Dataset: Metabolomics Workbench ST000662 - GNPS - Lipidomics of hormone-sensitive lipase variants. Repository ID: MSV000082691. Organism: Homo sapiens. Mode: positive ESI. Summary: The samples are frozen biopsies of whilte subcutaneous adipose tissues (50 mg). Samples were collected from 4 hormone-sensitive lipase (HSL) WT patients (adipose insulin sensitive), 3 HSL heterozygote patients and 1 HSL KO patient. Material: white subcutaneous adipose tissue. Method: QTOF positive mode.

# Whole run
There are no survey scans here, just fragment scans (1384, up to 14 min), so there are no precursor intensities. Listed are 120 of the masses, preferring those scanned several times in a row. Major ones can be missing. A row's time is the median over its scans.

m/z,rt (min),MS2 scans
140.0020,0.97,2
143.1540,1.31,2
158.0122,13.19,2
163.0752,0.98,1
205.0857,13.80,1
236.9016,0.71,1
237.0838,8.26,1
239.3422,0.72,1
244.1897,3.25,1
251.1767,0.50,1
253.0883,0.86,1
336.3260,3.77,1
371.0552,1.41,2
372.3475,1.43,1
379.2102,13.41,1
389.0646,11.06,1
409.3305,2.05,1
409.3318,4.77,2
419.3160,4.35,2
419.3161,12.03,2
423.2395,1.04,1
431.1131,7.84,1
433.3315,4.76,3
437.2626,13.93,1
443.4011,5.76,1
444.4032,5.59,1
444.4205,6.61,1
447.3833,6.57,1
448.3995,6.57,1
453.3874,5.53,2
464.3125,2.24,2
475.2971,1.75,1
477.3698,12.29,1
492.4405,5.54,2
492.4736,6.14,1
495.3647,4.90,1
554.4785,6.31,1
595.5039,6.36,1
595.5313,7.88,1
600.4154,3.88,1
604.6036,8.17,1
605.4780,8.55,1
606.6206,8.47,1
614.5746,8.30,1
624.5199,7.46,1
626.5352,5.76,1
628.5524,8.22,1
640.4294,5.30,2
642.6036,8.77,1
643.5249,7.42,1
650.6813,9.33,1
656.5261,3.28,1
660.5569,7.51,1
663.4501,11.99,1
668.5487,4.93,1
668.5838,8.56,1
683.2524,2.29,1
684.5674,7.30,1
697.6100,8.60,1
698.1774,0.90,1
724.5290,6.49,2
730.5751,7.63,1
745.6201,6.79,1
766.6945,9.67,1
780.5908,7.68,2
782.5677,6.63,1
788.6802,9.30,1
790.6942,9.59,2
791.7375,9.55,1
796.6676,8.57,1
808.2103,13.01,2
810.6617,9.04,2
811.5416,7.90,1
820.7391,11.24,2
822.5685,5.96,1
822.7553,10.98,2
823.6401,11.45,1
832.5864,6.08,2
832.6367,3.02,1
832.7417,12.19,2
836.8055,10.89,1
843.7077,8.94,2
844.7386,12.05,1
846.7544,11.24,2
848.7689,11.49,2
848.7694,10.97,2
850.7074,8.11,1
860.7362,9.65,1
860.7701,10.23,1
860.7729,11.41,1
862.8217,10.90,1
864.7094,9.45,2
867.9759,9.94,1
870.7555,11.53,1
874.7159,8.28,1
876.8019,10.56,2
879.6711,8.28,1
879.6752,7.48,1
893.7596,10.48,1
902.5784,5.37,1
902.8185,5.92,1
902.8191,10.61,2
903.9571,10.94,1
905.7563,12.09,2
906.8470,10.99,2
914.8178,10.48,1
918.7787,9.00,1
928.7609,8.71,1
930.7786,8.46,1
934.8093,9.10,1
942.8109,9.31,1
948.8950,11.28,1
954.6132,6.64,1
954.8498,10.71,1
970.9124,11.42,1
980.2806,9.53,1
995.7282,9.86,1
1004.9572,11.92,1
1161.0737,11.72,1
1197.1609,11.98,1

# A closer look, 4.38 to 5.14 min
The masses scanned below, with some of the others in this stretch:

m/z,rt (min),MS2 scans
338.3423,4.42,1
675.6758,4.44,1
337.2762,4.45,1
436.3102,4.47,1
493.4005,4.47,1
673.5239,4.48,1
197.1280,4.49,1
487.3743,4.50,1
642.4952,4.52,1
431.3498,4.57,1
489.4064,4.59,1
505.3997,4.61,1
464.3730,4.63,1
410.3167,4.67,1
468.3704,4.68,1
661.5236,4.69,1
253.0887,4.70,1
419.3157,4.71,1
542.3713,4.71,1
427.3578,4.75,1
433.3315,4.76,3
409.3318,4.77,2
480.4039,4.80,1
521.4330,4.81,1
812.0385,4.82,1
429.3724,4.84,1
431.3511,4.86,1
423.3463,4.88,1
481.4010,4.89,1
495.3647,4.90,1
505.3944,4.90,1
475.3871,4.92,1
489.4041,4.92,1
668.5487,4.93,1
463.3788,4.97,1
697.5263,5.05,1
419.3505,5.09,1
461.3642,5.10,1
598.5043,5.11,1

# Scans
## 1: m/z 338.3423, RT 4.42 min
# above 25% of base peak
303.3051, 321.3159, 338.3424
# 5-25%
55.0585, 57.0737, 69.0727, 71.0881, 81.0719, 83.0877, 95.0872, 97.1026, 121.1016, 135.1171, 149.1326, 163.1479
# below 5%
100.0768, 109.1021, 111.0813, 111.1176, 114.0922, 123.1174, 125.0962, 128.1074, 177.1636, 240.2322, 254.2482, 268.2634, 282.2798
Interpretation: Ion formula C22H44NO+; adduct and structure open. Estimated probability 1.00. Likely class: Fatty Acyls.
Peak assignments:
m/z 338.3424 C22H44NO+ (precursor)
m/z 321.3159 C22H41O+
m/z 303.3051 C22H39+
m/z 282.2798 C18H36NO+
m/z 268.2634 C17H34NO+
m/z 254.2482 C16H32NO+
m/z 240.2322 C15H30NO+
m/z 177.1636 C13H21+
m/z 163.1479 C12H19+
m/z 149.1326 C11H17+
m/z 135.1171 C10H15+
m/z 128.1074 C7H14NO+
m/z 125.0962 C8H13O+
m/z 123.1174 C9H15+
m/z 121.1016 C9H13+
m/z 114.0922 C6H12NO+
m/z 111.1176 C8H15+
m/z 111.0813 C7H11O+
m/z 109.1021 C8H13+
m/z 100.0768 C5H10NO+

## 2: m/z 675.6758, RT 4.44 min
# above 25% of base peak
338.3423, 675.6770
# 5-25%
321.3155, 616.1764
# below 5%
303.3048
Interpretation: Ion formula C44H87N2O2+; adduct and structure open. Estimated probability 0.98.
Peak assignments:
m/z 675.6770 C44H87N2O2+ (precursor)
m/z 338.3423 C22H44NO+
m/z 321.3155 C22H41O+
m/z 303.3048 C22H39+

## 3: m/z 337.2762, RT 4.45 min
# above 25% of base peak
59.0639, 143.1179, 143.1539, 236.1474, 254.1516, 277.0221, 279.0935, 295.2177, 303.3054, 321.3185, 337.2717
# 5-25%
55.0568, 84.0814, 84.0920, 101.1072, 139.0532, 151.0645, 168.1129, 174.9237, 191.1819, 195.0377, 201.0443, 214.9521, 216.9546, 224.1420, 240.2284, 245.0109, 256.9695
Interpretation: By mass alone: 101.1072 C5H13N2+, 84.0814 C5H10N+.

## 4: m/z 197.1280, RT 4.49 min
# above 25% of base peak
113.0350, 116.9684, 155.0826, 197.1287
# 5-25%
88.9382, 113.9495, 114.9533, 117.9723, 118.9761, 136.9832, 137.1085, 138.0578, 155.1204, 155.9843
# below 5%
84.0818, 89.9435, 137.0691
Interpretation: Ion formula probably C10H17N2O2+. This spectrum alone may not be enough to confirm it.

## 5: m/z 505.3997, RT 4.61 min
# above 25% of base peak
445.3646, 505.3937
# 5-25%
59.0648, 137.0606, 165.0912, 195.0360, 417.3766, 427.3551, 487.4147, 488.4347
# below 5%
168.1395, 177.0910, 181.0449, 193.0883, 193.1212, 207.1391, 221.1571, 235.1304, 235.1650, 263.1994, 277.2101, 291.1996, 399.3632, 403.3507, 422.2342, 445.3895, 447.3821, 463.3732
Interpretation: Losses from the precursor: C6H6 to 427.3551. By mass alone: 168.1395 C10H18NO+.

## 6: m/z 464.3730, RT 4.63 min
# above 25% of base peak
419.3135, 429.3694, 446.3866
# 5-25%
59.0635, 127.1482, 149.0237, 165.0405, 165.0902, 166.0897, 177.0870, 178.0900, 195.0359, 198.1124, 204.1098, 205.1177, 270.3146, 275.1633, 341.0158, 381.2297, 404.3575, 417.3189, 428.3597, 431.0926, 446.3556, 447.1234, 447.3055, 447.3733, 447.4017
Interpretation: Losses from the precursor: C2H7N to 419.3135. By mass alone: 127.1482 C9H19+.

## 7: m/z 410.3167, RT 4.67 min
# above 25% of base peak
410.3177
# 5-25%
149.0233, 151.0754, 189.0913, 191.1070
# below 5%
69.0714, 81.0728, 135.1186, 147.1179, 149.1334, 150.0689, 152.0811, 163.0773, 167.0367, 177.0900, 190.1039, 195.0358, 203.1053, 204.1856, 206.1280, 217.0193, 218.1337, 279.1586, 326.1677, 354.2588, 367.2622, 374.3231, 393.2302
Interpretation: By mass alone: 149.1334 C11H17+, 147.1179 C11H15+.

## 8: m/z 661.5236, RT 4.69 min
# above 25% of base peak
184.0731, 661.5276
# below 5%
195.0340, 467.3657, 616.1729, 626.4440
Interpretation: C36H74N2O6P+; most likely C36H73N2O6P as [M+H]+. No structure assigned. This scan alone may not settle the call. Estimated probability 0.78.
Peak assignments:
m/z 661.5276 C36H74N2O6P+ (precursor)
m/z 184.0731 C5H15NO4P+

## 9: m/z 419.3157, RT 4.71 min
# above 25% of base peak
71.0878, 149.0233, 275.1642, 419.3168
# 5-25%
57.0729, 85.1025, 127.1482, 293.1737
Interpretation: [M+H]+ of C26H42O4; probably Diisononyl phthalate, CC(C)CCCCCCOC(=O)c1ccccc1C(=O)OCCCCCCC(C)C or a near isomer. Estimated probability 0.88. Likely class: Benzene and substituted derivatives.
Peak assignments:
m/z 419.3168 C26H43O4+ (precursor)
m/z 293.1737 C17H25O4+
m/z 275.1642 C17H23O3+
m/z 149.0233 C8H5O3+
m/z 127.1482 C9H19+
Chance of each structure for C26H42O4 [M+H]+:
Diisononyl phthalate, CC(C)CCCCCCOC(=O)c1ccccc1C(=O)OCCCCCCC(C)C 0.42
Bis(3,5,5-trimethylhexyl) phthalate, CC(CCOC(=O)c1ccccc1C(=O)OCCC(C)CC(C)(C)C)CC(C)(C)C 0.08
other 0.50

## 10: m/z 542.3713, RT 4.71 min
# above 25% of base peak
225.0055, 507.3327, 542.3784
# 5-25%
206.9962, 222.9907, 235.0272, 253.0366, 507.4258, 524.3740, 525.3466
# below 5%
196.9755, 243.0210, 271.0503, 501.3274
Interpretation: Losses from the precursor: NH3 to 525.3466, H2O + NH3 to 507.3327.

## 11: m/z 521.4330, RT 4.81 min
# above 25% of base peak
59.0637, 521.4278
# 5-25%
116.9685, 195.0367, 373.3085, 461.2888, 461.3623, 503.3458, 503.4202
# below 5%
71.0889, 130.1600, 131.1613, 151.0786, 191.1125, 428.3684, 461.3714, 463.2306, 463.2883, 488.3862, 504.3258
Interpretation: Ion formula probably C31H57N2O4+. Another ion of the same compound would help confirm this.

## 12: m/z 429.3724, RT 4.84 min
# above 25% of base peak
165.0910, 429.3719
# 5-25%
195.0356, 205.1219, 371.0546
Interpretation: Ion formula probably C29H49O2+. This spectrum alone may not be enough to confirm it. Estimated probability 0.59.
Peak assignments:
m/z 429.3719 C29H49O2+ (precursor)
m/z 205.1219 C13H17O2+
m/z 165.0910 C10H13O2+
Chance of each structure for C29H48O2 [M+H]+:
Cc1c(C)c2c(c(C)c1O)CCC(C)(C=CCC(C)CCCC(C)CCCC(C)C)O2 0.14
other 0.86

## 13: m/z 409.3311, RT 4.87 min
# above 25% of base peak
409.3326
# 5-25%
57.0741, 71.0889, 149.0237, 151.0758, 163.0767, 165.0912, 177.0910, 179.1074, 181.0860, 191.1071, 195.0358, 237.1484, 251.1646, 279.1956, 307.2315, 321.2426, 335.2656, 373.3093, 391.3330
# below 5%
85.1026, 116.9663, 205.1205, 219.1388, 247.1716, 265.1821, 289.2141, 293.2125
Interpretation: Formula candidates: C25H45O4+, score 0.53. The first would be C25H44O4 as [M+H]+. Assuming C25H45O4+: assigned ions: 373.3093 C25H41O2+, 321.2426 C20H33O3+, 293.2125 C18H29O3+, 279.1956 C17H27O3+, 251.1646 C15H23O3+, 237.1484 C14H21O3+, 219.1388 C14H19O2+, 191.1071 C12H15O2+, 181.0860 C10H13O3+, 179.1074 C11H15O2+, 177.0910 C11H13O2+, 165.0912 C10H13O2+, 163.0767 C10H11O2+, 151.0758 C9H11O2+. Losses from the precursor: 2 H2O to 373.3093.

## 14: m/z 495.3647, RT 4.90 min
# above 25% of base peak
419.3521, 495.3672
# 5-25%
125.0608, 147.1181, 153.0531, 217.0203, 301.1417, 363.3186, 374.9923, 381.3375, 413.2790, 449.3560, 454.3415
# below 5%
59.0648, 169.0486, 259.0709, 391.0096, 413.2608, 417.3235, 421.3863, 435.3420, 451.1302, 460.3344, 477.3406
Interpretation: Ion formula probably C29H51O6+. This scan alone may not settle the call. Estimated probability 0.74.
Peak assignments:
m/z 495.3672 C29H51O6+ (precursor)
m/z 419.3521 C27H47O3+
m/z 417.3235 C23H45O6+
m/z 381.3375 C24H45O3+
m/z 169.0486 C8H9O4+
m/z 147.1181 C11H15+
m/z 125.0608 C7H9O2+

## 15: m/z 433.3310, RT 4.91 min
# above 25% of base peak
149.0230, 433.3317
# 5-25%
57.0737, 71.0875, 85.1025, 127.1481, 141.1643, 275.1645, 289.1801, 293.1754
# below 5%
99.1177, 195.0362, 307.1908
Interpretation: C27H45O4+; most likely C27H44O4 as [M+H]+. No structure assigned. Estimated probability 0.99. Likely class: Benzene and substituted derivatives.
Peak assignments:
m/z 433.3317 C27H45O4+ (precursor)
m/z 307.1908 C18H27O4+
m/z 293.1754 C17H25O4+
m/z 289.1801 C18H25O3+
m/z 275.1645 C17H23O3+
m/z 149.0230 C8H5O3+
m/z 141.1643 C10H21+
m/z 127.1481 C9H19+
m/z 99.1177 C7H15+

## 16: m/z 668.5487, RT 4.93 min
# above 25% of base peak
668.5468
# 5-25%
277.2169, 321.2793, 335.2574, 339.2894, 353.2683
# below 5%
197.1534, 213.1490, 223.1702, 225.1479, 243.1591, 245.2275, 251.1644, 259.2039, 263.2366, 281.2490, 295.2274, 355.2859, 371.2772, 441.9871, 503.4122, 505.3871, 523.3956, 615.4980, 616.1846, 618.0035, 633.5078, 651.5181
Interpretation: Ion formula probably C39H74NO7+.
Peak assignments:
m/z 668.5468 C39H74NO7+ (precursor)
m/z 651.5181 C39H71O7+
m/z 633.5078 C39H69O6+
m/z 615.4980 C39H67O5+
m/z 371.2772 C21H39O5+
m/z 355.2859 C21H39O4+
m/z 353.2683 C21H37O4+
m/z 339.2894 C21H39O3+
m/z 335.2574 C21H35O3+
m/z 321.2793 C21H37O2+
m/z 295.2274 C18H31O3+
m/z 281.2490 C18H33O2+
m/z 277.2169 C18H29O2+
m/z 263.2366 C18H31O+
m/z 251.1644 C15H23O3+
m/z 245.2275 C18H29+
m/z 243.1591 C13H23O4+
m/z 225.1479 C13H21O3+
m/z 223.1702 C14H23O2+
m/z 213.1490 C12H21O3+
m/z 197.1534 C12H21O2+

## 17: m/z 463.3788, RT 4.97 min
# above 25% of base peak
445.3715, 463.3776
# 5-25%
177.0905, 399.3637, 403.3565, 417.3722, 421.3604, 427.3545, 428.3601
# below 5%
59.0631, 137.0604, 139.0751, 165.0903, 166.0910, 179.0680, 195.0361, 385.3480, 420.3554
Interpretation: C29H51O4+; most likely C29H50O4 as [M+H]+. No structure assigned. Estimated probability 0.84.
Peak assignments:
m/z 463.3776 C29H51O4+ (precursor)
m/z 445.3715 C29H49O3+
m/z 427.3545 C29H47O2+
m/z 417.3722 C28H49O2+
m/z 403.3565 C27H47O2+
m/z 399.3637 C28H47O+
m/z 385.3480 C27H45O+
m/z 177.0905 C11H13O2+
m/z 165.0903 C10H13O2+
m/z 139.0751 C8H11O2+
m/z 137.0604 C8H9O2+
Chance of each structure for C29H50O4 [M+H]+:
CC1=C(C)C(=O)C2(CCC(C)(O)CCCC(C)CCCC(C)CCCC(C)C)OC2(C)C1=O 0.12
Alpha-Tocospiro A, CC(=O)C1(O)C(C)=C(C)C(=O)C12CCC(C)(CCCC(C)CCCC(C)CCCC(C)C)O2 0.11
CC1=C(CCC(C)(O)CCCC(C)CCCC(C)CCCC(C)C)C(=O)C2(C)OC2(C)C1=O 0.11
CC(=O)C12OC(C)(CCCC(C)CCCC(C)CCCC(C)C)CCC1(O)C(=O)C(C)=C2C 0.05
CC1=C2CCC(C)(CCCC(C)CCCC(C)CCCC(C)C)OC23OC3(C)C(C)(O)C1=O 0.03
other 0.58

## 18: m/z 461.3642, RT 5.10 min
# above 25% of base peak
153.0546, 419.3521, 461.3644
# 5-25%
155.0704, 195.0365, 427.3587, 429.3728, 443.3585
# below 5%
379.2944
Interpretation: Ion formula probably C29H49O4+. This spectrum alone may not be enough to confirm it. Estimated probability 0.64.
Peak assignments:
m/z 461.3644 C29H49O4+ (precursor)
m/z 419.3521 C27H47O3+
m/z 155.0704 C8H11O3+
m/z 153.0546 C8H9O3+

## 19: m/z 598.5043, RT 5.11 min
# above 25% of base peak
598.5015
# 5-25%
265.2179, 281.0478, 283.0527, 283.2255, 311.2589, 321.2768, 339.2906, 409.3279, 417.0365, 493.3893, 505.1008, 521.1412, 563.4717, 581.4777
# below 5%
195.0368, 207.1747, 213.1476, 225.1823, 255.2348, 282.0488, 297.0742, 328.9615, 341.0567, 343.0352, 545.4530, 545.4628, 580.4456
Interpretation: Ion formula probably C35H68NO6+. Estimated probability 0.52.
Peak assignments:
m/z 598.5015 C35H68NO6+ (precursor)
m/z 581.4777 C35H65O6+
m/z 563.4717 C35H63O5+
m/z 545.4530 C35H61O4+
m/z 339.2906 C21H39O3+
m/z 321.2768 C21H37O2+
m/z 311.2589 C19H35O3+
m/z 283.2255 C17H31O3+
m/z 265.2179 C17H29O2+
m/z 213.1476 C12H21O3+
m/z 207.1747 C14H23O+

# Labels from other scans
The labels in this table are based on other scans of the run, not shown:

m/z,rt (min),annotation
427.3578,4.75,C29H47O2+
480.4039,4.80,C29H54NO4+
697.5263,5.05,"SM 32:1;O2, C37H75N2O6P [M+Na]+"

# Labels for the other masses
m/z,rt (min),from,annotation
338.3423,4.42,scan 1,C22H44NO+
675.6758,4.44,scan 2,C44H87N2O2+
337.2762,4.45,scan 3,not assigned
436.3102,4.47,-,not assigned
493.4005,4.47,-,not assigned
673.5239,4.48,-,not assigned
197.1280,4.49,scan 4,tentatively C10H17N2O2+
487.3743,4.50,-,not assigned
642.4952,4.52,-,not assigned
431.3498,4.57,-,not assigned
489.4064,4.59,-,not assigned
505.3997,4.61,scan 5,not assigned
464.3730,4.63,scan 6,not assigned
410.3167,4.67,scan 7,not assigned
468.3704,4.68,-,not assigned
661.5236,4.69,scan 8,probably C36H73N2O6P [M+H]+
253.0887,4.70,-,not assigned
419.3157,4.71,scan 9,"likely Diisononyl phthalate or an isomer, C26H42O4 [M+H]+, usually a lab contaminant"
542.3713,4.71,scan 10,not assigned
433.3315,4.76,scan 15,probably C27H44O4 [M+H]+
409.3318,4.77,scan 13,not assigned
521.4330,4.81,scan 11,tentatively C31H57N2O4+
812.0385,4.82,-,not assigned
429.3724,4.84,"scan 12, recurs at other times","tentatively C29H49O2+ (perhaps background, or a peak's tail)"
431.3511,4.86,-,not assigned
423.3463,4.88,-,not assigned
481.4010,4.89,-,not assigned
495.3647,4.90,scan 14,tentatively C29H51O6+
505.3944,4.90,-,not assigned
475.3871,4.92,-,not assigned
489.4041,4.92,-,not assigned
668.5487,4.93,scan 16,tentatively C39H74NO7+
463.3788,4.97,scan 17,probably C29H50O4 [M+H]+
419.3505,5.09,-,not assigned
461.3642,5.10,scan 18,tentatively C29H49O4+
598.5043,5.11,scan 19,tentatively C35H68NO6+